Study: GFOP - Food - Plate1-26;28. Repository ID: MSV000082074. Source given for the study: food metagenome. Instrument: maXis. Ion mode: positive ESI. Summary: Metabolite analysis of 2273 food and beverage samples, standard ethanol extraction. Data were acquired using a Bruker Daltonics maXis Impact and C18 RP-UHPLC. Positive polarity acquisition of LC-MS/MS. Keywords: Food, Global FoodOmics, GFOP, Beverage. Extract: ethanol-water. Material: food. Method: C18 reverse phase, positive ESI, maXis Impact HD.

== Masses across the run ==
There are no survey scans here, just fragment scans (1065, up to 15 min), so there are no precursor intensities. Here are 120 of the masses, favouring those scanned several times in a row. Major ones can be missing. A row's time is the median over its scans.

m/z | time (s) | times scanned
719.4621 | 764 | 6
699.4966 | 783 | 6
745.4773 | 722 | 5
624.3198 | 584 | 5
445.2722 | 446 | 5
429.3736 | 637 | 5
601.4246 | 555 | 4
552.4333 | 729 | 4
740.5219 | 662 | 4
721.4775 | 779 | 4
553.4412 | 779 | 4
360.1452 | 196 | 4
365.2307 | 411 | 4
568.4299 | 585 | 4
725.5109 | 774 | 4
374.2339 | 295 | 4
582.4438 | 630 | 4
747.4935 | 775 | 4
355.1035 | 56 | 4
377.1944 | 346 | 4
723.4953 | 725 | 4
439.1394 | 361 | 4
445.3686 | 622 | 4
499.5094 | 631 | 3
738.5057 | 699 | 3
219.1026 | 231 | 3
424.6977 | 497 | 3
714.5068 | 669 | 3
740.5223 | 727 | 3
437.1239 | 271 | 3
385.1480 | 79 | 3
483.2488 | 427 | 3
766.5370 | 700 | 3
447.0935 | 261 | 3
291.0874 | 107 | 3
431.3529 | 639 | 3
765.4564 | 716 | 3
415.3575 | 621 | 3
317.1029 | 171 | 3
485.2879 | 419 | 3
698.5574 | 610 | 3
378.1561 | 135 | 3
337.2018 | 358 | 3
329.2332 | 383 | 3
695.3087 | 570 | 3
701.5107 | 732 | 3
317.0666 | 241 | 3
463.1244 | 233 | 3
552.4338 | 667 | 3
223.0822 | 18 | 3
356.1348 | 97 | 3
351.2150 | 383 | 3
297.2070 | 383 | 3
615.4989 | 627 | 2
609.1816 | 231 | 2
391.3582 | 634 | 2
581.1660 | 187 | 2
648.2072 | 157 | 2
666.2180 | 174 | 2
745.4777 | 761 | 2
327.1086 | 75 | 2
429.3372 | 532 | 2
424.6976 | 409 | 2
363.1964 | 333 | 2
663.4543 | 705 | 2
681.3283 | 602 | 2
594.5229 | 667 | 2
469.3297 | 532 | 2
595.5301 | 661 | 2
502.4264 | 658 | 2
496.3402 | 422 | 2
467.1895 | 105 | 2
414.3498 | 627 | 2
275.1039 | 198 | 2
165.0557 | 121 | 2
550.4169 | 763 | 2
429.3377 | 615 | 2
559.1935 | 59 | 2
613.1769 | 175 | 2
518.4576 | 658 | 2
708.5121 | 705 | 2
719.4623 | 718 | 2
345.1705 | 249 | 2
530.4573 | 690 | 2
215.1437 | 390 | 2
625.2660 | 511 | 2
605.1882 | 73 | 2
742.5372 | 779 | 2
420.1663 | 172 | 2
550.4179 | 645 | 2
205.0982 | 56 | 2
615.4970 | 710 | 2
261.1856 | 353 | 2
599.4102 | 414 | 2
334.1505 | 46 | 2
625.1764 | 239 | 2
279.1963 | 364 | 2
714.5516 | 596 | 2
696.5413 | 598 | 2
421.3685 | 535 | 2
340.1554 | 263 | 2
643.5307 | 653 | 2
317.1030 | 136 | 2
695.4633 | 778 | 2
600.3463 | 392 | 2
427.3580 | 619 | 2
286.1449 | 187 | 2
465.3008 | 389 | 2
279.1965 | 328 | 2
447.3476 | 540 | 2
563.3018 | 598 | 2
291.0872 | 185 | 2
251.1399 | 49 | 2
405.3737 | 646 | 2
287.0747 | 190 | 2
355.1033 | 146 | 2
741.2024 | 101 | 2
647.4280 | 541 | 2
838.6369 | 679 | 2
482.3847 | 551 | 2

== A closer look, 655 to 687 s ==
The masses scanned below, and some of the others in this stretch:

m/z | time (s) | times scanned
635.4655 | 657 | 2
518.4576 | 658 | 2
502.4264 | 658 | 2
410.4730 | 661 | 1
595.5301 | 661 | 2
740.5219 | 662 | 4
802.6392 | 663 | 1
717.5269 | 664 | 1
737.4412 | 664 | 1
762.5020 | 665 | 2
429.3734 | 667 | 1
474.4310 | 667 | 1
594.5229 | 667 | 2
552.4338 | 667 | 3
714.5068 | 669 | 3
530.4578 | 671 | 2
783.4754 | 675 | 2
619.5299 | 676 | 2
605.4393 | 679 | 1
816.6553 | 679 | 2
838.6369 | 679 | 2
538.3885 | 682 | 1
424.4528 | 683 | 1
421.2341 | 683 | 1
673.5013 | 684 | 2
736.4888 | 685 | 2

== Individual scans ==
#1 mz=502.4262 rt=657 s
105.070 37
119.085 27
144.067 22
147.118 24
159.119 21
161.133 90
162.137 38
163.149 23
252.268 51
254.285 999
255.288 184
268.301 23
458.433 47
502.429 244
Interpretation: Formula candidates: C32H56NO3+ 0.86. Top candidate: [M+H]+ of C32H55NO3. If C32H56NO3+: assigned product ions: 254.285 C17H36N+, 161.133 C12H17+.

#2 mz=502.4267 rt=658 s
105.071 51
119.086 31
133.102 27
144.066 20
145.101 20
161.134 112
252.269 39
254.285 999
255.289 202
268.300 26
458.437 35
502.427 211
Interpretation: Ion C32H56NO3+; neutral C32H55NO3, RDBE 6; structure open.
Fragment ions: 502.427 C32H56NO3+ (precursor) | 254.285 C17H36N+ | 161.134 C12H17+ | 105.071 C8H9+

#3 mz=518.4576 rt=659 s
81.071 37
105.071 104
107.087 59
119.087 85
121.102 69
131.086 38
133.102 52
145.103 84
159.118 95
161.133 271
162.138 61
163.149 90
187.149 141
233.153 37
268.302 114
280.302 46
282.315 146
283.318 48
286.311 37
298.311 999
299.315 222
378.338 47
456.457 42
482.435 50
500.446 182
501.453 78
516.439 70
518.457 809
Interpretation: Ion formula probably C33H60NO3+.
Fragment ions: 518.457 C33H60NO3+ (precursor) | 456.457 C32H58N+ (CH2O3 lost) | 378.338 C24H44NO2+ | 298.311 C19H40NO+ | 280.302 C19H38N+ | 268.302 C18H38N+ | 187.149 C14H19+ | 163.149 C12H19+ | 161.133 C12H17+ | 159.118 C12H15+ | 145.103 C11H13+ | 133.102 C10H13+ | 121.102 C9H13+ | 119.087 C9H11+ | 107.087 C8H11+ | 105.071 C8H9+

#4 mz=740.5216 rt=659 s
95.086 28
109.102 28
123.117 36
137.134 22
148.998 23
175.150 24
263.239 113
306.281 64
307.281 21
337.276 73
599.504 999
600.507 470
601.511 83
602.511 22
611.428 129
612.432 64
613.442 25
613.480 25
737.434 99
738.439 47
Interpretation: Fragments are those of a phosphatidylethanolamine. Mass fits PE 36:4, C41H74NO8P, as [M+H]+.
Fragment ions: 611.428 C38H60O4P+ | 599.504 C39H67O4+ | 337.276 C21H37O3+ | 306.281 C20H36NO+ | 263.239 C18H31O+

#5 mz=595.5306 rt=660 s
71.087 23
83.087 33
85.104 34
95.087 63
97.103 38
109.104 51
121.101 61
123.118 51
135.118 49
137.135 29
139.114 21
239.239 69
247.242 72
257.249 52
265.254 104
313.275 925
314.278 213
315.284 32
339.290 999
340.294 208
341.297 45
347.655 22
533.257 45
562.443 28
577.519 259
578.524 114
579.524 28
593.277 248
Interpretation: Ion formula probably C37H71O5+.
Fragment ions: 339.290 C21H39O3+ | 313.275 C19H37O3+ | 265.254 C18H33O+ | 257.249 C16H33O2+ | 239.239 C16H31O+ | 135.118 C10H15+ | 123.118 C9H15+ | 121.101 C9H13+ | 95.087 C7H11+

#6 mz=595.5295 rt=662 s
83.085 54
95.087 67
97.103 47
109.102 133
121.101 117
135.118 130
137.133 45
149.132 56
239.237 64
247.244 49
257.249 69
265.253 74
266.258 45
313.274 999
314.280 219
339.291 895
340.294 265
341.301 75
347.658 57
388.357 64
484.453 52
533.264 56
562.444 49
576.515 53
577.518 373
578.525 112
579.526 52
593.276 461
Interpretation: Small ions: 135.118 C10H15+, 121.101 C9H13+, 109.102 C8H13+.

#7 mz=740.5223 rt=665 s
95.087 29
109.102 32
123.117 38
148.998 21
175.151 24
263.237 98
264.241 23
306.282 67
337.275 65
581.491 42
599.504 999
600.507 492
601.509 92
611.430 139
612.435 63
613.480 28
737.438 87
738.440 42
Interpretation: PE 36:4, C41H74NO8P, [M+H]+; phosphatidylethanolamine by its class-specific fragments. Sum composition; the individual chains are not resolved.
Fragment ions: 337.275 C21H37O3+ | 306.282 C20H36NO+ | 263.237 C18H31O+

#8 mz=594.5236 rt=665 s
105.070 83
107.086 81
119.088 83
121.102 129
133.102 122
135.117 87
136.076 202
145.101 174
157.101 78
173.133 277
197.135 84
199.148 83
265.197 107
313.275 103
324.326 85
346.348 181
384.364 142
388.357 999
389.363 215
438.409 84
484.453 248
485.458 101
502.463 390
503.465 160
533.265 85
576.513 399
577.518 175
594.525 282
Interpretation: Formula candidates: C33H73NO5P+ 0.17; C38H69NNaO2+ 0.12. Neutral losses: H2O to 576.513. Small ions: 173.133 C13H17+, 135.117 C10H15+, 133.102 C10H13+, 121.102 C9H13+, 107.086 C8H11+.

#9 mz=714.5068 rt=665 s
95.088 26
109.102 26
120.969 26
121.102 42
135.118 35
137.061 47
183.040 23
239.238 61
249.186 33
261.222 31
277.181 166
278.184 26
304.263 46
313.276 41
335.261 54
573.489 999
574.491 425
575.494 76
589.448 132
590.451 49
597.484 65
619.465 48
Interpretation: Lipid: PE 34:3 (C39H72NO8P, [M+H]+).
Fragment ions: 573.489 C37H65O4+ | 335.261 C21H35O3+ | 313.276 C19H37O3+ | 277.181 C17H25O3+ | 239.238 C16H31O+ | 137.061 C8H9O2+ | 121.102 C9H13+

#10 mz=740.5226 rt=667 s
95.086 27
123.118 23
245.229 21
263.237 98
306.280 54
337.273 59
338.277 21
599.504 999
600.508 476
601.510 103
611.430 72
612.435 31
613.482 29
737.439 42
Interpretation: Lipid: PE 36:4 (C41H74NO8P, [M+H]+).
Fragment ions: 306.280 C20H36NO+

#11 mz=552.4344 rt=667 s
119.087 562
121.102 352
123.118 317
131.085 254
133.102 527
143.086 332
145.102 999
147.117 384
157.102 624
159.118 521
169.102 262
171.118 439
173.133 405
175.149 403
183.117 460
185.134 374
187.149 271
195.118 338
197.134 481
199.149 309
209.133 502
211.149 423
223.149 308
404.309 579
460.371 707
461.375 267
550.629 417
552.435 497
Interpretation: Small ions: 173.133 C13H17+, 171.118 C13H15+, 169.102 C13H13+, 159.118 C12H15+, 157.102 C12H13+, 145.102 C11H13+, 143.086 C11H11+, 133.102 C10H13+, 123.118 C9H15+, 121.102 C9H13+.

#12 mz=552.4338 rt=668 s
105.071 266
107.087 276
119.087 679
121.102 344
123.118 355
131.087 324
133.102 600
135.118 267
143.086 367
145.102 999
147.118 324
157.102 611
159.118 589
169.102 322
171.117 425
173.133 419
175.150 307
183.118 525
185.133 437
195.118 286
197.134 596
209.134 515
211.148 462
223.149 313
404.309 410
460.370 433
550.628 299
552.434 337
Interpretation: Small ions: 173.133 C13H17+, 171.117 C13H15+, 169.102 C13H13+, 159.118 C12H15+, 157.102 C12H13+, 147.118 C11H15+, 145.102 C11H13+, 143.086 C11H11+, 135.118 C10H15+, 133.102 C10H13+, 131.087 C10H11+, 123.118 C9H15+, 121.102 C9H13+, 119.087 C9H11+, 105.071 C8H9+.

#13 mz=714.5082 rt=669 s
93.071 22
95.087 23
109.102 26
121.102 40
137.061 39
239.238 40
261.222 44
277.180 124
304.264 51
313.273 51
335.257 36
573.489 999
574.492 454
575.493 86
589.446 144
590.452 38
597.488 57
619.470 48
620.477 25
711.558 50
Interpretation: [M+H]+ of PE 34:3, C39H72NO8P (rule-based lipid annotation).
Fragment ions: 573.489 C37H65O4+ | 277.180 C17H25O3+ | 261.222 C18H29O+ | 239.238 C16H31O+ | 121.102 C9H13+

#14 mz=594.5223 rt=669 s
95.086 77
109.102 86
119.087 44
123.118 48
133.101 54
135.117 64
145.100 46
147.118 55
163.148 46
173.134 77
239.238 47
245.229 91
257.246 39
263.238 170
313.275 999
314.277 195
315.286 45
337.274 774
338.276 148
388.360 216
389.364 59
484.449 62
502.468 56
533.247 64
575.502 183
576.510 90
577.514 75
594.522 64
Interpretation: Formula candidates: C35H68N3O4+ 0.46. Small ions: 173.134 C13H17+, 147.118 C11H15+, 135.117 C10H15+, 133.101 C10H13+, 109.102 C8H13+, 95.086 C7H11+.

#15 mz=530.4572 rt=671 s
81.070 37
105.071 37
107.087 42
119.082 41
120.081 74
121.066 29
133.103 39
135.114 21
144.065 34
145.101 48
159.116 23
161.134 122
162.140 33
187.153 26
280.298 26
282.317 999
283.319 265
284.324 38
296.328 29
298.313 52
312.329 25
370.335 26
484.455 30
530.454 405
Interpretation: Formula candidates: C34H60NO3+ 0.81. Top candidate: [M+H]+ of C34H59NO3. If C34H60NO3+: assigned ions: 298.313 C19H40NO+, 282.317 C19H40N+, 161.134 C12H17+, 120.081 C8H10N+, 107.087 C8H11+.

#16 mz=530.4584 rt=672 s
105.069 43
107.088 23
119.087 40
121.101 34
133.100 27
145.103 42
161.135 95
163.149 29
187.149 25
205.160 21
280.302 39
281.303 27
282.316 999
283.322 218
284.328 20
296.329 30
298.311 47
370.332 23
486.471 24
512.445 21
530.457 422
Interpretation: Formula candidates: C34H60NO3+ 0.91. Top candidate: [M+H]+ of C34H59NO3. If C34H60NO3+: fragment formulas: 298.311 C19H40NO+, 282.316 C19H40N+, 145.103 C11H13+.

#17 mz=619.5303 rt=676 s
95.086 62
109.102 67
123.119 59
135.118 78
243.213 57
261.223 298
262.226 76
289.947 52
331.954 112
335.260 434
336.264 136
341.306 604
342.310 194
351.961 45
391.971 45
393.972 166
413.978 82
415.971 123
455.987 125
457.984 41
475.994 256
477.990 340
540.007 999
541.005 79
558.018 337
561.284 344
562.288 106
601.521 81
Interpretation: Ion formula C39H71O5+; adduct and structure open. Much of the strong signal is not assigned to this ion.

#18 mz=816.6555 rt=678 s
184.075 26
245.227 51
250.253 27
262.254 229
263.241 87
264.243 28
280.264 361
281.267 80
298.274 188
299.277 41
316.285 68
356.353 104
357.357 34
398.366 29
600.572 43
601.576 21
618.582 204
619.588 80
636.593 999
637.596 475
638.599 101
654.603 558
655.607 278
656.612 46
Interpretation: Neutral losses: C6H10O5 to 654.603, C6H12O6 to 636.593.

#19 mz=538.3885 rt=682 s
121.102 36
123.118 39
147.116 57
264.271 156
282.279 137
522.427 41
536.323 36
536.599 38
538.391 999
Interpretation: Small ions: 123.118 C9H15+, 121.102 C9H13+.

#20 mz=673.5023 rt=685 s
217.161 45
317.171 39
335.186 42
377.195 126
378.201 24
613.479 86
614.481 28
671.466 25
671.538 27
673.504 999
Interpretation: Ion formula probably C39H70NaO7+. This scan alone may not settle the call.

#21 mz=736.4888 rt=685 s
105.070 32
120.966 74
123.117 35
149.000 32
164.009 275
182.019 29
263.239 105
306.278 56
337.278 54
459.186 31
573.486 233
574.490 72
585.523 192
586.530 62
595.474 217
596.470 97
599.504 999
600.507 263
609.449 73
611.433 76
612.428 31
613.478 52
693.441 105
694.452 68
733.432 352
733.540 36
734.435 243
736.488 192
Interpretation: Ion C39H72NNaO8P+, likely [M+Na]+ of C39H72NO8P; structure open. Class: Glycerophospholipids.
Fragment ions: 736.488 C39H72NNaO8P+ (precursor) | 693.441 C36H65NNaO8P+• | 613.478 C37H67NaO3P+ | 599.504 C37H68NaO4+ | 585.523 C37H70NaO3+ | 306.278 C18H37NNaO+ | 263.239 C18H31O+ | 164.009 C2H8NNaO4P+

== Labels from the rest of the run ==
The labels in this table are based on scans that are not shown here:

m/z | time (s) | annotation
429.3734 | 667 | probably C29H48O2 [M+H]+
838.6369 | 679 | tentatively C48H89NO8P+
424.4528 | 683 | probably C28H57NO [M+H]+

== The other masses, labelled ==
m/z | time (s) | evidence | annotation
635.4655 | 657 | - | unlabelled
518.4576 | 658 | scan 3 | tentatively C33H60NO3+
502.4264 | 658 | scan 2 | C32H56NO3+
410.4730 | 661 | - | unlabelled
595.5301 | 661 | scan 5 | tentatively C37H71O5+
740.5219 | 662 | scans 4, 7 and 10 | PE 36:4, C41H74NO8P [M+H]+
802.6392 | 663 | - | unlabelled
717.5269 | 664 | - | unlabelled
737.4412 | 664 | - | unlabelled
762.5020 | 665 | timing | probably [M+Na]+ of the molecule that gives 740.5219 (PE 36:4)
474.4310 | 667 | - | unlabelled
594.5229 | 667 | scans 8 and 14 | unlabelled
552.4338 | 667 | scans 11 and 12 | unlabelled
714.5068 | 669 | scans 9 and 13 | PE 34:3, C39H72NO8P [M+H]+
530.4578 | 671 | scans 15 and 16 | unlabelled
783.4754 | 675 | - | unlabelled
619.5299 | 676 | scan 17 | probably C39H71O5+ (the spectrum may be mixed)
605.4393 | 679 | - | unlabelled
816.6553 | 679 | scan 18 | unlabelled
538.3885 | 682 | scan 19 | unlabelled
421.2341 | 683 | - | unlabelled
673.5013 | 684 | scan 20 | tentatively C39H70NaO7+
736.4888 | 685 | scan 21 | probably C39H72NO8P [M+Na]+

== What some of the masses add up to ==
- At 662 s, 2 masses probably come from one molecule, PE 36:4 (C41H74NO8P): 740.5219 [M+H]+ and 762.5020 [M+Na]+.